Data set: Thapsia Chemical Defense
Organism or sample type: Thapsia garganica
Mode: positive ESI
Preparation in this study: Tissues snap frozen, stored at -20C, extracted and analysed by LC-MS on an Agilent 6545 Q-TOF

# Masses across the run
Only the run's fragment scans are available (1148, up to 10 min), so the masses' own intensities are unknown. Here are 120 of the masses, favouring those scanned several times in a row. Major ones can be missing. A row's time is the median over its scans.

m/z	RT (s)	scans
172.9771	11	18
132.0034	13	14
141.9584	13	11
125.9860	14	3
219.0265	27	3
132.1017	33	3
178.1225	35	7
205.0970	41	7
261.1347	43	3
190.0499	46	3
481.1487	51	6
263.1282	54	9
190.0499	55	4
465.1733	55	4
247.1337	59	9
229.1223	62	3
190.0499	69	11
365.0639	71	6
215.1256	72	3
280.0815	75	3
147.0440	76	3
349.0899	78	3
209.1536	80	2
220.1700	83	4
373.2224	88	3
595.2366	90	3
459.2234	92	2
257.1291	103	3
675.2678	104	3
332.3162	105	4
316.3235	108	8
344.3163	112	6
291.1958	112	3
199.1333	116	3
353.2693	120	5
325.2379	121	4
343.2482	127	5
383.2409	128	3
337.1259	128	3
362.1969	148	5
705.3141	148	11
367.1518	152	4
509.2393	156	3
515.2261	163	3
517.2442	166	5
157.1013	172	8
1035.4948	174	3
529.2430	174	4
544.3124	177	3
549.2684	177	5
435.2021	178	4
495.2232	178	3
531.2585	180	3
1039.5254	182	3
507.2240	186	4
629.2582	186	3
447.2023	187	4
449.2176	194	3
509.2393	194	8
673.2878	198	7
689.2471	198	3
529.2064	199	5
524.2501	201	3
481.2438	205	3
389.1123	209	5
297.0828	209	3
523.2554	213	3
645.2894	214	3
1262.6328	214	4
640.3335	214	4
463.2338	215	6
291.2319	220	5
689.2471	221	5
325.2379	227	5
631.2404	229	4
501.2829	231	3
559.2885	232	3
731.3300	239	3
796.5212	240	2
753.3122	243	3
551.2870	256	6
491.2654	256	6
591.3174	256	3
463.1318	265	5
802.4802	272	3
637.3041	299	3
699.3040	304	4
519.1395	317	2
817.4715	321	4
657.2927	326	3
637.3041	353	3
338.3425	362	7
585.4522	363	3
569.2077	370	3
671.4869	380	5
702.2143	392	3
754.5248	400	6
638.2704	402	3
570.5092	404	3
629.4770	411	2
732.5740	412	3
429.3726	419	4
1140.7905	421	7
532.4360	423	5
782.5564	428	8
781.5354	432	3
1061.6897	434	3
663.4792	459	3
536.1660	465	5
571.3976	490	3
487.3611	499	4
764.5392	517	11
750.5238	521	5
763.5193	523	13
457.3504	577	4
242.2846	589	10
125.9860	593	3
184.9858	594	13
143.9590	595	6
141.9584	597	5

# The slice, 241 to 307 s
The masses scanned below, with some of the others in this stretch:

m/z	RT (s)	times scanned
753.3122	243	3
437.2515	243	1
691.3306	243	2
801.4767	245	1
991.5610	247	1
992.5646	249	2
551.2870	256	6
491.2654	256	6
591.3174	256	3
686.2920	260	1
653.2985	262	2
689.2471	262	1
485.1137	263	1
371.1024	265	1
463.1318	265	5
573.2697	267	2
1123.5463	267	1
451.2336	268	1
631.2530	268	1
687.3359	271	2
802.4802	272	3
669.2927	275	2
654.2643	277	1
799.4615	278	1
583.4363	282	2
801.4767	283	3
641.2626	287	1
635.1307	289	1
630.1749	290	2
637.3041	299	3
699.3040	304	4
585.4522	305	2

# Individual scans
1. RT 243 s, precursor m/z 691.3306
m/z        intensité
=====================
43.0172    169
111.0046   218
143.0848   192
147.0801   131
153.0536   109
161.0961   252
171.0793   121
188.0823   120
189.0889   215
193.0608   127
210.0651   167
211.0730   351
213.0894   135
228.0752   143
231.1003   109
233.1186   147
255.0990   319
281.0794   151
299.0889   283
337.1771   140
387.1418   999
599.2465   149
Small ions: 143.0848 C11H11+, 43.0172 C2H3O+. No confident formula. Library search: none.

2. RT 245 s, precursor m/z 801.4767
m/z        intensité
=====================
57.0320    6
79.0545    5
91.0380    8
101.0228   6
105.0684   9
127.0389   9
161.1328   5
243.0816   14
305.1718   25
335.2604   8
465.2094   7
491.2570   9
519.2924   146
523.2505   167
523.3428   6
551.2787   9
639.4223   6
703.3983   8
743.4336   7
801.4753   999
Best ion formula, uncertain: C43H70NaO12+. (p = 0.51).
Assigned peaks: 91.0380 = C3H7O3+ | 105.0684 = C8H9+ | 127.0389 = C6H7O3+ | 243.0816 = C9H16NaO6+ | 491.2570 = C25H40NaO8+ | 551.2787 = C27H44NaO10+ | 801.4753 = precursor

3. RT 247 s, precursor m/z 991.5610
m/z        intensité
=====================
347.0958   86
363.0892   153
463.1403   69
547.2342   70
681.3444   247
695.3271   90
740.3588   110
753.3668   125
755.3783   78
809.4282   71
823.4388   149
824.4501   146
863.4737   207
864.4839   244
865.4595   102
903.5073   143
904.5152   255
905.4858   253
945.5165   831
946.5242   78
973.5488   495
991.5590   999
Neutral losses: H2O to 973.5488, C2H6O to 945.5165. No confident formula. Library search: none.

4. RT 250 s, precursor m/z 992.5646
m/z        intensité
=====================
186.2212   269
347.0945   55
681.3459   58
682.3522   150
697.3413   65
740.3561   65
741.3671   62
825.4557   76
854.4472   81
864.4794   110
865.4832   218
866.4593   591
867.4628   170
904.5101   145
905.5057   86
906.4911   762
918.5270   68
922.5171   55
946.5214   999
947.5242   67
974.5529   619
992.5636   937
Neutral losses: H2O to 974.5529, C2H6O to 946.5214. No confident formula. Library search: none.

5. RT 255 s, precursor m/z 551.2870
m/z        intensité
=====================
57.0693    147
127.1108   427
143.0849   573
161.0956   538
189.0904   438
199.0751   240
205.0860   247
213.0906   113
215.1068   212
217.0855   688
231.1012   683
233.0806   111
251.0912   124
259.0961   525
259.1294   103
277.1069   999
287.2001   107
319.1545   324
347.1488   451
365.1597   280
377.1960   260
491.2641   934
Best ion formula, uncertain: C29H43O10+. (p = 0.78).
Assigned peaks: 57.0693 = C4H9+ | 127.1108 = C8H15O+ | 143.0849 = C11H11+ | 161.0956 = C11H13O+ | 189.0904 = C12H13O2+ | 199.0751 = C13H11O2+ | 205.0860 = C12H13O3+ | 213.0906 = C14H13O2+ | 215.1068 = C14H15O2+ | 217.0855 = C13H13O3+ | 231.1012 = C14H15O3+ | 233.0806 = C13H13O4+ | 251.0912 = C13H15O5+ | 259.0961 = C15H15O4+ | 277.1069 = C15H17O5+ | 287.2001 = C19H27O2+ | 319.1545 = C18H23O5+ | 347.1488 = C19H23O6+ | 365.1597 = C19H25O7+ | 377.1960 = C21H29O6+ | 491.2641 = C27H39O8+

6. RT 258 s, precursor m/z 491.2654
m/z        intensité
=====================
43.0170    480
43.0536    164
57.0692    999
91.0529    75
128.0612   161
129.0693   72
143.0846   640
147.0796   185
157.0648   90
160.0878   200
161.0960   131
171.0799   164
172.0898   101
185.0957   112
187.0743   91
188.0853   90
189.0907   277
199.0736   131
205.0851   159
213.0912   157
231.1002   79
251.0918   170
Ion C27H39O8+, likely [M+H]+ of C27H38O8; structure open. (p = 0.80).
Assigned peaks: 43.0170 = C2H3O+ | 43.0536 = C3H7+ | 57.0692 = C4H9+ | 91.0529 = C7H7+ | 128.0612 = C10H8+• | 129.0693 = C10H9+ | 143.0846 = C11H11+ | 147.0796 = C10H11O+ | 157.0648 = C11H9O+ | 160.0878 = C11H12O+• | 161.0960 = C11H13O+ | 171.0799 = C12H11O+ | 185.0957 = C13H13O+ | 187.0743 = C12H11O2+ | 189.0907 = C12H13O2+ | 199.0736 = C13H11O2+ | 205.0851 = C12H13O3+ | 213.0912 = C14H13O2+ | 231.1002 = C14H15O3+ | 251.0918 = C13H15O5+

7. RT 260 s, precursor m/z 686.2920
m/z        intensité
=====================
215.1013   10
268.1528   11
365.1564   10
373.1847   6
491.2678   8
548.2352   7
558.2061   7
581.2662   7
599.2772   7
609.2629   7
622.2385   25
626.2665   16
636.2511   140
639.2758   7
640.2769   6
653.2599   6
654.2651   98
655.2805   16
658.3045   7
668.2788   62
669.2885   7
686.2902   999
Best ion formula, uncertain: C37H41N4O9+. The selected precursor is its M+1 isotope peak. (p = 0.54)

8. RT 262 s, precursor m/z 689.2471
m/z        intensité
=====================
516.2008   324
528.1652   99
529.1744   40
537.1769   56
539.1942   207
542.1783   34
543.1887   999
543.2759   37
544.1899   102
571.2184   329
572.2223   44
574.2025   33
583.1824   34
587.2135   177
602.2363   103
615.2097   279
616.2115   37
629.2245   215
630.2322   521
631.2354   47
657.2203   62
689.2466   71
Neutral losses: C2H4O2 to 629.2245, C6H10O4 to 543.1887. Formula candidates: C38H38N2NaO9+, score 0.14. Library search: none.

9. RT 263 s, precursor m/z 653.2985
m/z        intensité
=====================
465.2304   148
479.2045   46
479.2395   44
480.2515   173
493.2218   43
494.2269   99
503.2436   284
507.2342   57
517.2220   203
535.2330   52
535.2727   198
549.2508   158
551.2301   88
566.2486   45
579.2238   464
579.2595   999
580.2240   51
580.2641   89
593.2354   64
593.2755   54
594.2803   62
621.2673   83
Ion C37H41N4O7+, likely [M+H]+ of C37H40N4O7; structure open. (p = 0.89). Class: Tetrapyrroles and derivatives. This scan alone may not settle the call.
Structure candidates for C37H40N4O7 [M+H]+, most likely first: 0.27 C=Cc1c(C)c2cc3nc(c4c5nc(cc6[nH]c(cc1[nH]2)c(C)c6CC)C(C)=C5C(=O)OC4(OC)C(=O)OC)C(CCC(=O)OC)C3C | 0.22 C=Cc1c2[nH]c(c1C)C=C1N=C(C(=C(O)C(=O)OC)C3=NC(=CC4=NC(=C2)C(C)=C4CC)C(C)=C3C(=O)OC)C(CCC(=O)OC)C1C | 0.03 CCC1=C(C=O)c2cc3[nH]c(cc4nc(c5c6[nH]c(cc1n2)c(C)c6C(=O)C5(OC)C(=O)OC)C(CCC(=O)OC)C4C)c(C)c3CC (in silico) | 0.48 none of these
Assigned peaks: 480.2515 = C32H34NO3+ | 494.2269 = C27H32N3O6+ | 535.2330 = C32H31N4O4+ | 535.2727 = C33H35N4O3+ | 549.2508 = C33H33N4O4+ | 551.2301 = C32H31N4O5+ | 566.2486 = C35H36NO6+ | 579.2238 = C33H31N4O6+ | 579.2595 = C34H35N4O5+ | 593.2354 = C34H33N4O6+ | 593.2755 = C35H37N4O5+ | 621.2673 = C36H37N4O6+

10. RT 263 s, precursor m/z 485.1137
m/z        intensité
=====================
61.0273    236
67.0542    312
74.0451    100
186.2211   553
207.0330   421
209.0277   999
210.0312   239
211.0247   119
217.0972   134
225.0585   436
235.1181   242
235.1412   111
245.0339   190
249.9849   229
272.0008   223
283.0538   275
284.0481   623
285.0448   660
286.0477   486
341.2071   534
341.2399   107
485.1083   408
Small ions: 67.0542 C5H7+, 61.0273 C2H5O2+. No confident formula. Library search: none.

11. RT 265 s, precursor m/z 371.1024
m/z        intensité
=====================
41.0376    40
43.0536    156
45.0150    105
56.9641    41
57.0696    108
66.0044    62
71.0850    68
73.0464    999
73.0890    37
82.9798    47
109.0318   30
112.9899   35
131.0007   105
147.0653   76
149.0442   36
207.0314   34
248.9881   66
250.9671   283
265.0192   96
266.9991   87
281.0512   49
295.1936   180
Reads as metal adduct ion. (p = 0.90)

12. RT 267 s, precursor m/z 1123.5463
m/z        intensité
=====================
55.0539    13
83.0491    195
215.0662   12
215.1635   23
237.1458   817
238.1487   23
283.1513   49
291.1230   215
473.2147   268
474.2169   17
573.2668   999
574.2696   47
Best ion formula, uncertain: C58H84NaO20+. (p = 0.89). Class: Benzodioxoles.
Assigned peaks: 83.0491 = C5H7O+ | 237.1458 = C12H22NaO3+ | 291.1230 = C16H19O5+

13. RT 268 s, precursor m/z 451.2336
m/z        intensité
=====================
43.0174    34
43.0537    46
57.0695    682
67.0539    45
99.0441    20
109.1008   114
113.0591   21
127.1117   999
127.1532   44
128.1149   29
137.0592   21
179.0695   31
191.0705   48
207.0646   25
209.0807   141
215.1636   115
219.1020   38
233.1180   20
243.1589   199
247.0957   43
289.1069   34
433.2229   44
Formula candidates: C24H35O8+, score 0.73; C23H36N2O5P+, score 0.13. The first would be C24H34O8 as [M+H]+. If C24H35O8+: fragment formulas: 433.2229 C24H33O7+, 247.0957 C14H15O4+, 243.1589 C13H23O4+, 215.1636 C12H23O3+, 209.0807 C11H13O4+, 191.0705 C11H11O3+, 127.1117 C8H15O+, 109.1008 C8H13+, 67.0539 C5H7+, 57.0695 C4H9+, 43.0537 C3H7+. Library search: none.

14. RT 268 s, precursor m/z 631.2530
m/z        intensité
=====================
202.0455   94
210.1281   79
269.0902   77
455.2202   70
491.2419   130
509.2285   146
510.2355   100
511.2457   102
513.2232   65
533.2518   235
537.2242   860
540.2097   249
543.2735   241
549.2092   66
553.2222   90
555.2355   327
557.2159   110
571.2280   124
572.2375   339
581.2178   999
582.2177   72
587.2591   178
Neutral losses: CO2 to 587.2591, C2H4O2 to 571.2280. No confident formula. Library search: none.

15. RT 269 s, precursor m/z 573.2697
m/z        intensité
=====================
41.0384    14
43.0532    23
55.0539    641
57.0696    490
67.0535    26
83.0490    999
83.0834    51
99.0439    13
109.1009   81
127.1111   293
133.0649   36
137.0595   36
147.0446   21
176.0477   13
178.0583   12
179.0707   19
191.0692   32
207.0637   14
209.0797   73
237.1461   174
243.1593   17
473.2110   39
[M+Na]+ of C29H42O10, probably Neohelmanthicin B, CC=C(C)C(=O)OC(c1cc(OC)c2c(c1)OCO2)C(C)OC(=O)C(C)(O)C(C)OC(=O)CCCCCCC. (p = 0.77).
Structure candidates for C29H42O10 [M+Na]+, most likely first: 0.77 Neohelmanthicin B, CC=C(C)C(=O)OC(c1cc(OC)c2c(c1)OCO2)C(C)OC(=O)C(C)(O)C(C)OC(=O)CCCCCCC | 0.23 none of these
Assigned peaks: 55.0539 = C4H7+ | 57.0696 = C4H9+ | 83.0490 = C5H7O+ (*C(=O)C(C)=CC) | 109.1009 = C8H13+ | 127.1111 = C8H15O+ (*C(=O)CCCCCCC) | 209.0797 = C11H13O4+

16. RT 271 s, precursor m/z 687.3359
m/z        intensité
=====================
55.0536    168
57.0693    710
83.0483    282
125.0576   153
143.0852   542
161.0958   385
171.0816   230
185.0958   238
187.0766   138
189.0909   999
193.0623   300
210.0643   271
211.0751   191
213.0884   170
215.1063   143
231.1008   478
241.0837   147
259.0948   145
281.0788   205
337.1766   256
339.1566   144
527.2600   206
Best ion formula, uncertain: C35H52NaO12+. This scan alone may not settle the call. (p = 0.72).
Assigned peaks: 55.0536 = C4H7+ | 57.0693 = C4H9+ | 83.0483 = C5H7O+ | 125.0576 = C5H10NaO2+ | 143.0852 = C11H11+ | 161.0958 = C11H13O+ | 185.0958 = C13H13O+ | 189.0909 = C12H13O2+ | 193.0623 = C12H10NaO+ | 210.0643 = C12H11NaO2+• | 211.0751 = C14H11O2+ | 213.0884 = C12H14NaO2+ | 215.1063 = C14H15O2+ | 231.1008 = C14H15O3+

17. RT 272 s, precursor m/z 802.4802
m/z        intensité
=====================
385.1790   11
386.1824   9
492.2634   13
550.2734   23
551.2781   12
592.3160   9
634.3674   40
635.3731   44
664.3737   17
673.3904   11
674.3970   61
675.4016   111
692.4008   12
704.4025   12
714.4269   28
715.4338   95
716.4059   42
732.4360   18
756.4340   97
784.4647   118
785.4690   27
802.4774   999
Neutral losses: H2O to 784.4647, C2H6O to 756.4340. No confident formula. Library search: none.

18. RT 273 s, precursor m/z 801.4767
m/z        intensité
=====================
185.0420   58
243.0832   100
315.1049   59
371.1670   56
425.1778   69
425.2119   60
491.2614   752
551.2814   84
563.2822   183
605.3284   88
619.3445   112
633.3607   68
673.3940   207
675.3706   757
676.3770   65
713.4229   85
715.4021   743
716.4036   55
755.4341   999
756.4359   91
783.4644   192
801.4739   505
Neutral losses: H2O to 783.4644, C2H6O to 755.4341. No confident formula. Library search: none.

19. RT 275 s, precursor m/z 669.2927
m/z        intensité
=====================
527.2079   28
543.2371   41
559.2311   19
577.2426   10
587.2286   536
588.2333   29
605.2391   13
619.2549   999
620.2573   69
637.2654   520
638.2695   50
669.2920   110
Best ion formula, uncertain: C37H41N4O8+. (p = 0.64).
Assigned peaks: 587.2286 = C35H31N4O5+ | 619.2549 = C36H35N4O6+ | 637.2654 = C36H37N4O7+ | 669.2920 = precursor

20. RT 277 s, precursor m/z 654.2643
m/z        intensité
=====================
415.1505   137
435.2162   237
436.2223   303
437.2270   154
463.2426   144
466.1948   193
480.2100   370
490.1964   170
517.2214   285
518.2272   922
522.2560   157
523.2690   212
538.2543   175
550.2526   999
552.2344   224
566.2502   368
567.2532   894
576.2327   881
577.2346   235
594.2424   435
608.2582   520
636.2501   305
Neutral losses: H2O to 636.2501, CH2O2 to 608.2582, C2H4O2 to 594.2424. Formula candidates: C33H40N3O11+, score 0.22. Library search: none.

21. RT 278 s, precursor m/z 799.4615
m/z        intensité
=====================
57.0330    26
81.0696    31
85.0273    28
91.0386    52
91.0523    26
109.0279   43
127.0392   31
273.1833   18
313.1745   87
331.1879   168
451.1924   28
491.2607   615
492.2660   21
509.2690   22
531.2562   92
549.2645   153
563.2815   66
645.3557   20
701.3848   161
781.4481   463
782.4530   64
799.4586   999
Ion C43H68NaO12+, likely [M+Na]+ of C43H68O12; structure open. (p = 0.90).
Assigned peaks: 57.0330 = C3H5O+ | 81.0696 = C6H9+ | 85.0273 = C4H5O2+ | 91.0386 = C3H7O3+ | 109.0279 = C6H5O2+ | 127.0392 = C6H7O3+ | 313.1745 = C18H26NaO3+ | 781.4481 = C43H66NaO11+ | 799.4586 = precursor

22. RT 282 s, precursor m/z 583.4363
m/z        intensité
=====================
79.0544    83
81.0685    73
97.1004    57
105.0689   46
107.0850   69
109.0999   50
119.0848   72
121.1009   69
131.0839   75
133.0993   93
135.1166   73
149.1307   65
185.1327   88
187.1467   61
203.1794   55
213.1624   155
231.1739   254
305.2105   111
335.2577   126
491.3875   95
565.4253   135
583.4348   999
Best ion formula, uncertain: C37H59O5+. (p = 0.51).
Assigned peaks: 79.0544 = C6H7+ | 81.0685 = C6H9+ | 97.1004 = C7H13+ | 105.0689 = C8H9+ | 107.0850 = C8H11+ | 109.0999 = C8H13+ | 119.0848 = C9H11+ | 121.1009 = C9H13+ | 135.1166 = C10H15+ | 185.1327 = C14H17+ | 187.1467 = C14H19+ | 203.1794 = C15H23+ | 213.1624 = C16H21+ | 231.1739 = C16H23O+ | 305.2105 = C19H29O3+ | 335.2577 = C21H35O3+ | 491.3875 = C34H51O2+ | 565.4253 = C37H57O4+ | 583.4348 = precursor

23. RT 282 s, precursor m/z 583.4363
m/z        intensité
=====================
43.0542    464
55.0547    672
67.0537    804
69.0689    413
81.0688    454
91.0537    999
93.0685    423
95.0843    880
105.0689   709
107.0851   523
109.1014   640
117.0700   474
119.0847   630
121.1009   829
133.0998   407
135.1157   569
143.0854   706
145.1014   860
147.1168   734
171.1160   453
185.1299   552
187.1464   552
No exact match. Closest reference: alisol A 24-acetate, CC(=O)OC(C(O)CC(C)C1=C2CC(O)C3C4(C)CCC(=O)C(C)(C)C4CCC3(C)C2(C)CC1)C(C)(C)O ([M+H-H2O]+ 515.3731), shifted by +68.0626 (+C5H8). Ion formula C37H59O5+. The scaffold is a hypothesis.
Assigned peaks: 55.0547 = C4H7+ | 67.0537 = C5H7+ | 69.0689 = C5H9+ | 81.0688 = C6H9+ | 91.0537 = C7H7+ | 93.0685 = C7H9+ | 95.0843 = C7H11+ | 105.0689 = C8H9+ | 107.0851 = C8H11+ | 109.1014 = C8H13+ | 117.0700 = C9H9+ | 119.0847 = C9H11+ | 121.1009 = C9H13+ | 133.0998 = C10H13+ | 135.1157 = C10H15+ | 143.0854 = C11H11+ | 145.1014 = C11H13+ | 147.1168 = C11H15+ | 171.1160 = C13H15+ | 187.1464 = C14H19+

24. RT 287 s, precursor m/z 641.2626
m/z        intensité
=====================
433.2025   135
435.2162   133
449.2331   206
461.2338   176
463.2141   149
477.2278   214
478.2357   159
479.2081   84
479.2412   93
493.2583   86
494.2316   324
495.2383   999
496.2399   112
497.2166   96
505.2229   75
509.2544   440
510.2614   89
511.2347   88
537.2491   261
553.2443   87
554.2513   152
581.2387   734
Neutral losses: C2H4O2 to 581.2387. Formula candidates: C34H41O12+, score 0.09. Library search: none.

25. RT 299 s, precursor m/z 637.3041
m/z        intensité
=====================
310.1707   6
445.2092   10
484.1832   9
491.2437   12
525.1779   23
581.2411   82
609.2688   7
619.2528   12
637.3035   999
Best ion formula, uncertain: C23H46N6NaO13+. This scan alone may not settle the call. (p = 0.86).
Assigned peaks: 484.1832 = C14H31N5NaO12+ | 525.1779 = C15H30N6NaO13+ | 581.2411 = C19H38N6NaO13+ | 609.2688 = C21H42N6NaO13+ | 637.3035 = precursor

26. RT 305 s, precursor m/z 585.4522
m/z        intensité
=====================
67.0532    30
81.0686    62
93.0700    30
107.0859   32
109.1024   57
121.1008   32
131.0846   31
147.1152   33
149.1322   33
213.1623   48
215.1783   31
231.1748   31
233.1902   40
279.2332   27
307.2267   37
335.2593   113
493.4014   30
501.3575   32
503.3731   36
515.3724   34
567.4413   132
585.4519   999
Best ion formula, uncertain: C37H61O5+.
Assigned peaks: 67.0532 = C5H7+ | 81.0686 = C6H9+ | 93.0700 = C7H9+ | 107.0859 = C8H11+ | 121.1008 = C9H13+ | 131.0846 = C10H11+ | 147.1152 = C11H15+ | 149.1322 = C11H17+ | 213.1623 = C16H21+ | 215.1783 = C16H23+ | 231.1748 = C16H23O+ | 233.1902 = C16H25O+ | 307.2267 = C19H31O3+ | 335.2593 = C21H35O3+ | 493.4014 = C34H53O2+ | 501.3575 = C31H49O5+ | 503.3731 = C31H51O5+ | 515.3724 = C32H51O5+ | 567.4413 = C37H59O4+ | 585.4519 = precursor

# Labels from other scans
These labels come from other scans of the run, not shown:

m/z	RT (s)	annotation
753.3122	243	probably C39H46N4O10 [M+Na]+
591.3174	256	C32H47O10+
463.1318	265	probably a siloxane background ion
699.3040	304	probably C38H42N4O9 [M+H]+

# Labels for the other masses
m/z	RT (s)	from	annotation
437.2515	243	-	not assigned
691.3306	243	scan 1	not assigned
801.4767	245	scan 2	tentatively C43H70NaO12+
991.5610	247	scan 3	not assigned
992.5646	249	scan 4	not assigned
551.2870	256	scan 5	tentatively C29H43O10+
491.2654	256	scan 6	probably C27H38O8 [M+H]+
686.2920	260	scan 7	perhaps an isotope peak of C37H41N4O9+
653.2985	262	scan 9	probably C37H40N4O7 [M+H]+
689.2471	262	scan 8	not assigned
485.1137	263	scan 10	not assigned
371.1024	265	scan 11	probably a metal adduct ion
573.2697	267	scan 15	likely Neohelmanthicin B, C29H42O10 [M+Na]+
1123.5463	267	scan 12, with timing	probably [2M+Na]+ of the molecule that gives 573.2697 (likely Neohelmanthicin B)
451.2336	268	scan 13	not assigned
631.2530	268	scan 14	not assigned
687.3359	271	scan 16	tentatively C35H52NaO12+
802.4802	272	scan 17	not assigned
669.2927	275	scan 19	tentatively C37H41N4O8+
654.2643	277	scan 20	not assigned
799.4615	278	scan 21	probably C43H68O12 [M+Na]+
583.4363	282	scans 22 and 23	tentatively C37H59O5+
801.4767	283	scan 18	not assigned
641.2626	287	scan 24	not assigned
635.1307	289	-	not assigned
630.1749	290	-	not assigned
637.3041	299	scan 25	tentatively C23H46N6NaO13+
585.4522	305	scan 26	tentatively C37H61O5+

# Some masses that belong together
- At 267 s, 2 masses probably come from one molecule, likely Neohelmanthicin B (C29H42O10): 573.2697 [M+Na]+ and 1123.5463 [2M+Na]+.